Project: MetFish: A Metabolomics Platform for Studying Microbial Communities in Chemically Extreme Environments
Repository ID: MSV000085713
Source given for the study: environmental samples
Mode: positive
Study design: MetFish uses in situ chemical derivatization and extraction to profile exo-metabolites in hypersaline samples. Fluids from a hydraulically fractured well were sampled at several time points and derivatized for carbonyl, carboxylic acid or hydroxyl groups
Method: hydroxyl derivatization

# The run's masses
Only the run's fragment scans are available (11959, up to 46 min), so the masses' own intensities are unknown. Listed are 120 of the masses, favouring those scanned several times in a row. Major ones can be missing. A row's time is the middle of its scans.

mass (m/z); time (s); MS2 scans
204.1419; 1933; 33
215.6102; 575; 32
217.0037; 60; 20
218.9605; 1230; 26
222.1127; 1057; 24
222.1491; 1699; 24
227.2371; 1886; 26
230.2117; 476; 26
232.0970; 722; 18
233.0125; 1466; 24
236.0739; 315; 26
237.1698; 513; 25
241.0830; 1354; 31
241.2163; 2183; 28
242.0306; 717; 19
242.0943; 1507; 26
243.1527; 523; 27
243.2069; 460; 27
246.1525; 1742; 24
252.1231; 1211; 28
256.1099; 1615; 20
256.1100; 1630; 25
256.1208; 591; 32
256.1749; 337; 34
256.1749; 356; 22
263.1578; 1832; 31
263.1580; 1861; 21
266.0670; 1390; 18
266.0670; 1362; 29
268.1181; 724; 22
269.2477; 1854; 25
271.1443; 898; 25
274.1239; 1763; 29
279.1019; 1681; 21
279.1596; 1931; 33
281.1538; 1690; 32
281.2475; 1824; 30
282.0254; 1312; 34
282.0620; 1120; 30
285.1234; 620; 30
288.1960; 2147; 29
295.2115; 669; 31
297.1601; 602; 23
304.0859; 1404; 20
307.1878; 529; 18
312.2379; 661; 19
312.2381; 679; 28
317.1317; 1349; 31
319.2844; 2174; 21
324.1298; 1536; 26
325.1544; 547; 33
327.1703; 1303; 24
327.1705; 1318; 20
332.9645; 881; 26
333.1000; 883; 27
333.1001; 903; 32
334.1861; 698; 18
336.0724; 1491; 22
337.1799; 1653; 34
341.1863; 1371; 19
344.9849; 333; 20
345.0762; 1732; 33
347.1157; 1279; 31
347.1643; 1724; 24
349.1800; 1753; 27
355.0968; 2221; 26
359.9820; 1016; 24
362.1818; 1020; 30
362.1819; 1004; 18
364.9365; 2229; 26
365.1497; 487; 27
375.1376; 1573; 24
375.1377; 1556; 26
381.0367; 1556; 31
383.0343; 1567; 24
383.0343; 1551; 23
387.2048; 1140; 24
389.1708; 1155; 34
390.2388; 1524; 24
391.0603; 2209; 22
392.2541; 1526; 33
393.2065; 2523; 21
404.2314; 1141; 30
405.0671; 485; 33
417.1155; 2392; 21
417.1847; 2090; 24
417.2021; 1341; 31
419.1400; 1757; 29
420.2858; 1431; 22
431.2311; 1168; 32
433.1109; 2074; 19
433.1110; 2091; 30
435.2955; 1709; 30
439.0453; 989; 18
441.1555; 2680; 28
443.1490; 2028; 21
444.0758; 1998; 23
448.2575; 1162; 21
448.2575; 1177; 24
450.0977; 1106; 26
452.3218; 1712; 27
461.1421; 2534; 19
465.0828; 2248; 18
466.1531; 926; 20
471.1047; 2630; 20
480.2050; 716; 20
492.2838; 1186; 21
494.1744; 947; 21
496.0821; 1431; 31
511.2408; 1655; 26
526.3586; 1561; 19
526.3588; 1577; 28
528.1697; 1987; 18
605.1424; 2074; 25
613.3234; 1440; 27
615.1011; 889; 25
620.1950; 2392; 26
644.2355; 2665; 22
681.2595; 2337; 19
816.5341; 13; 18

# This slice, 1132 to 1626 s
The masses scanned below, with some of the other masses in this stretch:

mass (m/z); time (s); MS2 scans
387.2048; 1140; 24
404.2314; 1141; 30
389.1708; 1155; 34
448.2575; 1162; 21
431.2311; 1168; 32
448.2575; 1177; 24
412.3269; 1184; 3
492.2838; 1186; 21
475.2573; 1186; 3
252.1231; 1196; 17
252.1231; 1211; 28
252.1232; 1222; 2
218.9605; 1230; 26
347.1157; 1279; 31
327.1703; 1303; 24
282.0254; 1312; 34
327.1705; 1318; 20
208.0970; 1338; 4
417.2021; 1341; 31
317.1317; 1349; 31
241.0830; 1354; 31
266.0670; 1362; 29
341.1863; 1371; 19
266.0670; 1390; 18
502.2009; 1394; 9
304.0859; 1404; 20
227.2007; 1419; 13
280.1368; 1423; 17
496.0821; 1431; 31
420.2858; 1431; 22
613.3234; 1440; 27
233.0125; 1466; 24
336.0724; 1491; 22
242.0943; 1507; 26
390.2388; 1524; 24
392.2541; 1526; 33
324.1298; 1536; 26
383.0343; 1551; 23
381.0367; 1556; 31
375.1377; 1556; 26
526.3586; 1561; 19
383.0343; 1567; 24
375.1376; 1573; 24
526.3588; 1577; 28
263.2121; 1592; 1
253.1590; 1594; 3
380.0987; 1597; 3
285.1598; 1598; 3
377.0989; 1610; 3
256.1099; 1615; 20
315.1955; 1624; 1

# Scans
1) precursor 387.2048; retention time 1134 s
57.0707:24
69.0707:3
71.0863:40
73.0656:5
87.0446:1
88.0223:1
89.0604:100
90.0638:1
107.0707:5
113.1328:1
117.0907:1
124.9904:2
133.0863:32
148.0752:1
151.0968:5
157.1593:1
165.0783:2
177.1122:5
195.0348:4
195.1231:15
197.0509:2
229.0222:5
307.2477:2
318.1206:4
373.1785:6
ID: Ion C16H35O8S+, likely [M+H]+ of C16H34O8S; structure open.
Candidates for C16H34O8S [M+H]+, with the chance of each:
- CCCCCCCCOCCOCCOCCOCCOS(=O)(=O)O (in silico): 0.19
- CCCCC(CC)COCCOCCOCCOCCOS(=O)(=O)O: 0.03
- something else: 0.78
Peaks:
- 195.0348 C6H11O5S+
- 177.1122 C8H17O4+
- 151.0968 C6H15O4+
- 133.0863 C6H13O3+
- 107.0707 C4H11O3+
- 89.0604 C4H9O2+
- 73.0656 C4H9O+
- 71.0863 C5H11+
- 57.0707 C4H9+

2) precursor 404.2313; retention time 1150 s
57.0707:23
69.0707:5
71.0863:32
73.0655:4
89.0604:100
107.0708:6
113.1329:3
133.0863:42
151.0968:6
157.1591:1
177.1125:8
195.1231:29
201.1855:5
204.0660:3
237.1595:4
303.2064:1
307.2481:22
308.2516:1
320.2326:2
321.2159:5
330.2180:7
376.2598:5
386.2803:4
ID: This mass peaks at the same time as that of scan 1, and the two masses fit one molecule, C16H34O8S, as [M+H]+ there and [M+NH4]+ here. So this ion is probably C16H38NO8S+.
Candidates for C16H34O8S [M+NH4]+, with the chance of each:
- CCCCCCCCOCCOCCOCCOCCOS(=O)(=O)O (in silico): 0.20
- CCCCC(CC)COCCOCCOCCOCCOS(=O)(=O)O: 0.04
- something else: 0.76
Peaks:
- 307.2481 C16H35O5+ (H3NO3S lost)
- 201.1855 C12H25O2+
- 177.1125 C8H17O4+
- 151.0968 C6H15O4+
- 133.0863 C6H13O3+
- 107.0708 C4H11O3+
- 89.0604 C4H9O2+
- 73.0655 C4H9O+
- 71.0863 C5H11+
- 69.0707 C5H9+
- 57.0707 C4H9+

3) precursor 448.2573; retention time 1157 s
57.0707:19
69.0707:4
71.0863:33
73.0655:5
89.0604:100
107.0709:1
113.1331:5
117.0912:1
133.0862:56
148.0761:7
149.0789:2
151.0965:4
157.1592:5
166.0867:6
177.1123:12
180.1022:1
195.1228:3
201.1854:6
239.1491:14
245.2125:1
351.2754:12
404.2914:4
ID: Ion C18H42NO9S+, likely [M+NH4]+ of C18H38O9S; structure open.
Candidates for C18H38O9S [M+NH4]+, with the chance of each:
- CCCCCCCCOCCOCCOCCOCCOCCOS(=O)(=O)O: 0.53
- something else: 0.47
Peaks:
- 351.2754 C18H39O6+ (H3NO3S lost)
- 201.1854 C12H25O2+
- 177.1123 C8H17O4+
- 166.0867 C9H12NO2+
- 157.1592 C10H21O+
- 133.0862 C6H13O3+
- 113.1331 C8H17+
- 89.0604 C4H9O2+
- 73.0655 C4H9O+
- 71.0863 C5H11+
- 69.0707 C5H9+
- 57.0707 C4H9+

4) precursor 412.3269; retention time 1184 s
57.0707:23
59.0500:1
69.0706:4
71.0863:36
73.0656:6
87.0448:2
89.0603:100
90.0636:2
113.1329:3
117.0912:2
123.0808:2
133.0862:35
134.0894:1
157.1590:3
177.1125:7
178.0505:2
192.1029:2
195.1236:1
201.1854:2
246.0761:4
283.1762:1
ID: Ion C20H46NO7+, likely [M+NH4]+ of C20H42O7; structure open.
Peaks:
- 177.1125 C8H17O4+
- 133.0862 C6H13O3+
- 89.0603 C4H9O2+
- 73.0656 C4H9O+
- 71.0863 C5H11+
- 69.0706 C5H9+
- 57.0707 C4H9+

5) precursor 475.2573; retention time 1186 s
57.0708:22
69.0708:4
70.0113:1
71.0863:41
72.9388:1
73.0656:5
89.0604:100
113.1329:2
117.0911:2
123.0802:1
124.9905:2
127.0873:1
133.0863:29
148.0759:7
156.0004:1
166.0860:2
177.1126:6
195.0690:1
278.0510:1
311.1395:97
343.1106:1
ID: The ion is C20H43O10S+. Another ion of the same compound would help confirm this.
Peaks:
- 177.1126 C8H17O4+
- 133.0863 C6H13O3+
- 89.0604 C4H9O2+
- 73.0656 C4H9O+
- 71.0863 C5H11+
- 69.0708 C5H9+
- 57.0708 C4H9+

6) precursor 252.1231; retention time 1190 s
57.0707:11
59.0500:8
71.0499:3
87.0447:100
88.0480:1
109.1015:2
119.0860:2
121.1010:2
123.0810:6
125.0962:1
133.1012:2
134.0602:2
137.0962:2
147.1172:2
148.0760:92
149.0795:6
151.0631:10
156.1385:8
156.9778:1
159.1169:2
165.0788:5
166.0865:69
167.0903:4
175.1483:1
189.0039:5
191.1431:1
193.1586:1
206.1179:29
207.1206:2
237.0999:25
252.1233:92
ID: Ion C13H18NO4+, likely [M+H]+ of C13H17NO4; structure open. Class: Benzene and substituted derivatives.
Peaks:
- 252.1233 C13H18NO4+ precursor
- 206.1179 C12H16NO2+ (CH2O2 lost)
- 166.0865 C9H12NO2+ (C4H6O2 lost)
- 148.0760 C9H10NO+ (C4H8O3 lost)
- 123.0810 C8H11O+ (C5H7NO3 lost)
- 87.0447 C4H7O2+ (C9H11NO2 lost)
- 59.0500 C3H7O+ (C10H11NO3 lost)
- 57.0707 C4H9+ (C9H9NO4 lost)

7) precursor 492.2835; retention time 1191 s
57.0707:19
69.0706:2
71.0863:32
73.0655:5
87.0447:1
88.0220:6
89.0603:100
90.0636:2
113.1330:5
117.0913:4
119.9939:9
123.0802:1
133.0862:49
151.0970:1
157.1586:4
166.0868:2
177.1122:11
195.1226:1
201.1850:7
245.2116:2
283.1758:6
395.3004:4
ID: [M+NH4]+ of C20H42O10S; best candidate, uncertain: CCCCCCCCOCCOCCOCCOCCOCCOCCOS(=O)(=O)O. Class: Organic sulfuric acids and derivatives.
Candidates for C20H42O10S [M+NH4]+, with the chance of each:
- CCCCCCCCOCCOCCOCCOCCOCCOCCOS(=O)(=O)O: 0.52
- something else: 0.48
Peaks:
- 395.3004 C20H43O7+ (H3NO3S lost)
- 283.1758 C12H27O7+
- 201.1850 C12H25O2+
- 177.1122 C8H17O4+
- 157.1586 C10H21O+
- 133.0862 C6H13O3+
- 113.1330 C8H17+
- 89.0603 C4H9O2+
- 73.0655 C4H9O+
- 71.0863 C5H11+
- 57.0707 C4H9+

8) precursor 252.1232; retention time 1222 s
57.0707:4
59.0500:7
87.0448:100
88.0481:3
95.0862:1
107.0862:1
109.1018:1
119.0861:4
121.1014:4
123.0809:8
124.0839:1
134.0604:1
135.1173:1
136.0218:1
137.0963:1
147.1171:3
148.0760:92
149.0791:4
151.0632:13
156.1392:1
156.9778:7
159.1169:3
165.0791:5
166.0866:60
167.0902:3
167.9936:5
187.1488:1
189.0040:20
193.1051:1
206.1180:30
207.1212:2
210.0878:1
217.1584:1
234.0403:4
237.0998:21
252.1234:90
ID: Ion C13H18NO4+, likely [M+H]+ of C13H17NO4; structure open. Class: Benzene and substituted derivatives.
Peaks:
- 252.1234 C13H18NO4+ precursor
- 206.1180 C12H16NO2+ (CH2O2 lost)
- 166.0866 C9H12NO2+ (C4H6O2 lost)
- 148.0760 C9H10NO+ (C4H8O3 lost)
- 123.0809 C8H11O+ (C5H7NO3 lost)
- 87.0448 C4H7O2+ (C9H11NO2 lost)
- 59.0500 C3H7O+ (C10H11NO3 lost)

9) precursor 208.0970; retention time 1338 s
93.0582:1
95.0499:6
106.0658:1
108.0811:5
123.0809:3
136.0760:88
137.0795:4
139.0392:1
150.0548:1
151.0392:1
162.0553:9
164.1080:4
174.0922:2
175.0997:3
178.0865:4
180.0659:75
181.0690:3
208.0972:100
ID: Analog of benzocaine (CCOC(=O)c1ccc(N)cc1); mass difference +42.0106, +C2H2O. Formula C11H13NO3, [M+H]+. The scaffold is a hypothesis.
Peaks:
- 208.0972 C11H14NO3+ precursor
- 180.0659 C9H10NO3+ (C2H4 lost)
- 162.0553 C9H8NO2+ (C2H6O lost)
- 136.0760 C8H10NO+ (C3H4O2 lost)
- 95.0499 C6H7O+ (C5H7NO2 lost)

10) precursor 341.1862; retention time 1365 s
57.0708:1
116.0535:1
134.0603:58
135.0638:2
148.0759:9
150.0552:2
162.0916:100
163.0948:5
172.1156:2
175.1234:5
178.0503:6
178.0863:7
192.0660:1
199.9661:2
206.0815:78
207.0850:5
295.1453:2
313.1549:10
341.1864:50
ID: Ion C20H25N2O3+, likely [M+H]+ of C20H24N2O3; structure open. Class: Benzene and substituted derivatives.
Peaks:
- 341.1864 C20H25N2O3+ precursor
- 313.1549 C18H21N2O3+ (C2H4 lost)
- 206.0815 C11H12NO3+ (C9H13N lost)
- 178.0863 C10H12NO2+ (C10H13NO lost)
- 178.0503 C9H8NO3+ (C11H17N lost)
- 175.1234 C11H15N2+ (C9H10O3 lost)
- 162.0916 C10H12NO+ (C10H13NO2 lost)
- 148.0759 C9H10NO+ (C11H15NO2 lost)
- 134.0603 C8H8NO+

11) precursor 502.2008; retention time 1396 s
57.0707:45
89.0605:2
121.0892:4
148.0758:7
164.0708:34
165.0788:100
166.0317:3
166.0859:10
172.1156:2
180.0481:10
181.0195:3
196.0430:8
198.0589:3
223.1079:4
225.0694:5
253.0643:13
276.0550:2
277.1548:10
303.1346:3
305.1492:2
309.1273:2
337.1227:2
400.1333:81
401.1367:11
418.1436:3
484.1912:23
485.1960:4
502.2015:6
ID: Ion C25H32N3O6S+, likely [M+H]+ of C25H31N3O6S; structure open.
Peaks:
- 502.2015 C25H32N3O6S+ precursor
- 484.1912 C25H30N3O5S+ (H2O lost)
- 400.1333 C20H22N3O4S+ (C5H10O2 lost)
- 277.1548 C15H21N2O3+
- 196.0430 C9H10NO2S+
- 180.0481 C9H10NOS+
- 166.0859 C9H12NO2+
- 164.0708 C9H10NO2+
- 148.0758 C9H10NO+
- 57.0707 C4H9+

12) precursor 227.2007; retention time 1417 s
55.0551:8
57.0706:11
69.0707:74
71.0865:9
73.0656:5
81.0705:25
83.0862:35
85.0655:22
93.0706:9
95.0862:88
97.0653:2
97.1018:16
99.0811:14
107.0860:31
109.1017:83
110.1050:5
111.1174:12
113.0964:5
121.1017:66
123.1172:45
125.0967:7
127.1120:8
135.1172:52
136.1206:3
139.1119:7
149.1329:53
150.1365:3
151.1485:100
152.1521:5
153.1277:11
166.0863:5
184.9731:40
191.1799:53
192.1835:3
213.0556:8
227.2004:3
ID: Ion C14H27O2+, likely [M+H]+ of C14H26O2; structure open.
Peaks:
- 227.2004 C14H27O2+ precursor
- 191.1799 C14H23+ (2 H2O lost)
- 153.1277 C10H17O+ (C4H10O lost)
- 151.1485 C11H19+ (C3H8O2 lost)
- 149.1329 C11H17+
- 139.1119 C9H15O+ (C5H12O lost)
- 127.1120 C8H15O+ (C6H12O lost)
- 125.0967 C8H13O+ (C6H14O lost)
- 123.1172 C9H15+ (C5H12O2 lost)
- 121.1017 C9H13+
- 113.0964 C7H13O+ (C7H14O lost)
- 111.1174 C8H15+ (C6H12O2 lost)
- 109.1017 C8H13+ (C6H14O2 lost)
- 107.0860 C8H11+
- 99.0811 C6H11O+ (C8H16O lost)
- 97.1018 C7H13+ (C7H14O2 lost)
- 95.0862 C7H11+ (C7H16O2 lost)
- 93.0706 C7H9+
- 85.0655 C5H9O+ (C9H18O lost)
- 83.0862 C6H11+ (C8H16O2 lost)
- 81.0705 C6H9+ (C8H18O2 lost)
- 73.0656 C4H9O+ (C10H18O lost)
- 71.0865 C5H11+ (C9H16O2 lost)
- 69.0707 C5H9+ (C9H18O2 lost)
- 57.0706 C4H9+ (C10H18O2 lost)
- 55.0551 C4H7+ (C10H20O2 lost)

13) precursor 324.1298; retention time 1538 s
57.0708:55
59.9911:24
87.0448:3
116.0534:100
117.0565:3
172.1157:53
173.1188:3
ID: Small ions: 57.0708 C4H9+. Candidate ion formulas, none certain: C13H26NO4S2+ 0.11.

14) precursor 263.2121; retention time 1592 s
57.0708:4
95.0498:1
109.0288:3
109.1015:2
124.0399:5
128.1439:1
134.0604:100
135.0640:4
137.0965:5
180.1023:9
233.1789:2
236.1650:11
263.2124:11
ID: Best ion formula, uncertain: C16H27N2O+.
Peaks:
- 263.2124 C16H27N2O+ precursor
- 137.0965 C9H13O+ (C7H14N2 lost)
- 134.0604 C8H8NO+ (C8H19N lost)
- 57.0708 C4H9+

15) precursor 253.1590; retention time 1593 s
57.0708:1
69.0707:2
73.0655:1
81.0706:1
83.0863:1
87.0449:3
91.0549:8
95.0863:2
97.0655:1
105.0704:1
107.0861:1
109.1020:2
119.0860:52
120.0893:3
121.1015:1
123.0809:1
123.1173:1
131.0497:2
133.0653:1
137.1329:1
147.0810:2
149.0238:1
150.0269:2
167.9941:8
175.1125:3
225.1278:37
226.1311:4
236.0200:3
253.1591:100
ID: Ion C18H21O+, likely [M+H]+ of C18H20O; structure open.
Candidates for C18H20O [M+H]+, with the chance of each:
- 4-(2-phenylpropan-2-yl)-2-prop-2-enylphenol, C=CCc1cc(C(C)(C)c2ccccc2)ccc1O: 0.15
- CC(C)(c1ccccc1)c1ccc2c(c1)CCCO2 (in silico): 0.04
- something else: 0.81
Peaks:
- 253.1591 C18H21O+ precursor
- 225.1278 C16H17O+ (C2H4 lost)
- 175.1125 C12H15O+ (C6H6 lost)
- 147.0810 C10H11O+ (C8H10 lost)
- 119.0860 C9H11+ (C9H10O lost)
- 91.0549 C7H7+ (C11H14O lost)
- 69.0707 C5H9+ (C13H12O lost)

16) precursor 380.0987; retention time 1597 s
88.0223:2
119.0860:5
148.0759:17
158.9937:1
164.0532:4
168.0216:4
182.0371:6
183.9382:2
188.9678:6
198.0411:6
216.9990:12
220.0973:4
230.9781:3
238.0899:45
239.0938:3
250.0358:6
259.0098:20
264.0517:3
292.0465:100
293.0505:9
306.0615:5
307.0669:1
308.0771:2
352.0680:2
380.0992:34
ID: Candidate ion formulas, none certain: C17H18NO9+ 0.45.

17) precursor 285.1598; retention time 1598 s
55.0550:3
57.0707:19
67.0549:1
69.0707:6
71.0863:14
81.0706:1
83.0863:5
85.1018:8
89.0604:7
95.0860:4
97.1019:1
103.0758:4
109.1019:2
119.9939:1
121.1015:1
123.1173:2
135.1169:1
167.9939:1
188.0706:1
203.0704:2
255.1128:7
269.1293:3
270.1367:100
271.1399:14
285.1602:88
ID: The ion is C17H21N2O2+.
Peaks:
- 285.1602 C17H21N2O2+ precursor
- 255.1128 C15H15N2O2+ (C2H6 lost)
- 103.0758 C5H11O2+ (C12H10N2 lost)
- 85.1018 C6H13+
- 83.0863 C6H11+
- 71.0863 C5H11+
- 69.0707 C5H9+
- 57.0707 C4H9+

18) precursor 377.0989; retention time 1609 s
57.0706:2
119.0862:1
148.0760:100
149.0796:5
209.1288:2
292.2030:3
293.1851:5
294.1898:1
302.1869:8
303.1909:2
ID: Candidate ion formulas, none certain: C17H17N2O8+ 0.11.

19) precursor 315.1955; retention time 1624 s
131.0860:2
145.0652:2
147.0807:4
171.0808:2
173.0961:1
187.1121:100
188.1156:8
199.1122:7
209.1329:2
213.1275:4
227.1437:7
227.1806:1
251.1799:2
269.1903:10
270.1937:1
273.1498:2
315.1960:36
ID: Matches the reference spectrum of 1,4a-dimethyl-9-oxo-7-propan-2-yl-3,4,10,10a-tetrahydro-2H-phenanthrene-1-carboxylic acid. Formula C20H26O3, ion [M+H]+, structure c1c(C(C)C)ccc2c1C(=O)CC1C(C)(C(=O)O)CCCC21C.
Peaks:
- 315.1960 C20H27O3+ precursor
- 273.1498 C17H21O3+ (C3H6 lost)
- 269.1903 C19H25O+ (CH2O2 lost)
- 251.1799 C19H23+ (CH2O2 + H2O lost)
- 227.1806 C17H23+ (C3H4O3 lost)
- 227.1437 C16H19O+ (C4H8O2 lost)
- 213.1275 C15H17O+ (C5H10O2 lost)
- 209.1329 C16H17+ (C4H10O3 lost)
- 199.1122 C14H15O+ (C6H12O2 lost)
- 187.1121 C13H15O+ (C7H12O2 lost)
- 173.0961 C12H13O+ (C8H14O2 lost)
- 171.0808 C12H11O+ (C8H16O2 lost)
- 147.0807 C10H11O+ (C10H16O2 lost)
- 145.0652 C10H9O+ (C10H18O2 lost)
- 131.0860 C10H11+ (C10H16O3 lost)

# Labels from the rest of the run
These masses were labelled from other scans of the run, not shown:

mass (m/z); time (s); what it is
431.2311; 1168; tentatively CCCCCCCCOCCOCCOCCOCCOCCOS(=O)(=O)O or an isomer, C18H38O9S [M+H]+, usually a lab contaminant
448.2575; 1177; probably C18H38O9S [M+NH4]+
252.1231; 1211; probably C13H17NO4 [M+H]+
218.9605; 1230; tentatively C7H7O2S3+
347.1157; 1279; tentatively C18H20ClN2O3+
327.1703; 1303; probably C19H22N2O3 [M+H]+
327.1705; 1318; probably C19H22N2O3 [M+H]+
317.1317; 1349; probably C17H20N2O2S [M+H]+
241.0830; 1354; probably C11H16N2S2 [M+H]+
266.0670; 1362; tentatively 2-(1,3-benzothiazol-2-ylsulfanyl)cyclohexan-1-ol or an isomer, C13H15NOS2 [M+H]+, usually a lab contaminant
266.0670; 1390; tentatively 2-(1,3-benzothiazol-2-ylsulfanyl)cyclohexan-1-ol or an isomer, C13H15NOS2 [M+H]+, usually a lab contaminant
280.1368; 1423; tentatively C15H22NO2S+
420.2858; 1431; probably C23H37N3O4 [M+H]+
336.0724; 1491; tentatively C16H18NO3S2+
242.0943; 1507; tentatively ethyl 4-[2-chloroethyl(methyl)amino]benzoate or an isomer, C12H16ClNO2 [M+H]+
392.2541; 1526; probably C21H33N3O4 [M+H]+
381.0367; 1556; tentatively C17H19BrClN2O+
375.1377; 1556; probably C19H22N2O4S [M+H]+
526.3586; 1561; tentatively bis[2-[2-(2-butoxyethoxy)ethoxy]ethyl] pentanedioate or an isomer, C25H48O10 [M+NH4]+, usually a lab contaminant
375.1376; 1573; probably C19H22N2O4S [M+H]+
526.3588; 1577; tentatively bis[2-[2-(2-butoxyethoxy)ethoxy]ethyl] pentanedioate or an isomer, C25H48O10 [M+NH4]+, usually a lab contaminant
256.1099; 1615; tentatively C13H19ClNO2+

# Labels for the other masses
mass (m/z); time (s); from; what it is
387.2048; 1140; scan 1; probably C16H34O8S [M+H]+
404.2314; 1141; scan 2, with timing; probably [M+NH4]+ of the molecule that gives 387.2048 (C16H34O8S)
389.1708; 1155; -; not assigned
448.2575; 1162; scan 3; probably C18H38O9S [M+NH4]+
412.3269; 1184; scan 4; probably C20H42O7 [M+NH4]+
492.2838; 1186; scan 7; tentatively CCCCCCCCOCCOCCOCCOCCOCCOCCOS(=O)(=O)O, C20H42O10S [M+NH4]+, usually a lab contaminant
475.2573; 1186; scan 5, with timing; probably [M+H]+ of the molecule that gives 492.2838 (tentatively CCCCCCCCOCCOCCOCCOCCOCCOCCOS(=O)(=O)O), usually a lab contaminant
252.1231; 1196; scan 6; probably C13H17NO4 [M+H]+
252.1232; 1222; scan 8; probably C13H17NO4 [M+H]+
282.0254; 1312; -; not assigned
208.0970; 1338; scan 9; probably C11H13NO3 [M+H]+
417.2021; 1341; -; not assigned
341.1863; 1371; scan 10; probably C20H24N2O3 [M+H]+
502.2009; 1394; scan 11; probably C25H31N3O6S [M+H]+
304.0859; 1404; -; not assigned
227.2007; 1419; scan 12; probably C14H26O2 [M+H]+
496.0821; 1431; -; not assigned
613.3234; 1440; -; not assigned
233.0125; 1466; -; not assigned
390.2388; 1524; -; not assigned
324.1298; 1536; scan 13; not assigned
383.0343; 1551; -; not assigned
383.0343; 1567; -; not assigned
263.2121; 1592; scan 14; tentatively C16H27N2O+
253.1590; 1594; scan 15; probably C18H20O [M+H]+
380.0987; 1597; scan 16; not assigned
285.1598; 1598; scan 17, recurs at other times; C17H21N2O2+ (perhaps background, or a peak's tail)
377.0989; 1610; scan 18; not assigned
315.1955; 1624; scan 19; putatively 1,4a-dimethyl-9-oxo-7-propan-2-yl-3,4,10,10a-tetrahydro-2H-phenanthrene-1-carboxylic acid, C20H26O3 [M+H]+

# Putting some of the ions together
- At 1140 s, 2 masses probably come from one molecule, C16H34O8S: 387.2048 [M+H]+ and 404.2314 [M+NH4]+.
- At 1186 s, 2 masses probably come from one molecule, tentatively CCCCCCCCOCCOCCOCCOCCOCCOCCOS(=O)(=O)O (C20H42O10S), usually a lab contaminant: 492.2838 [M+NH4]+ and 475.2573 [M+H]+.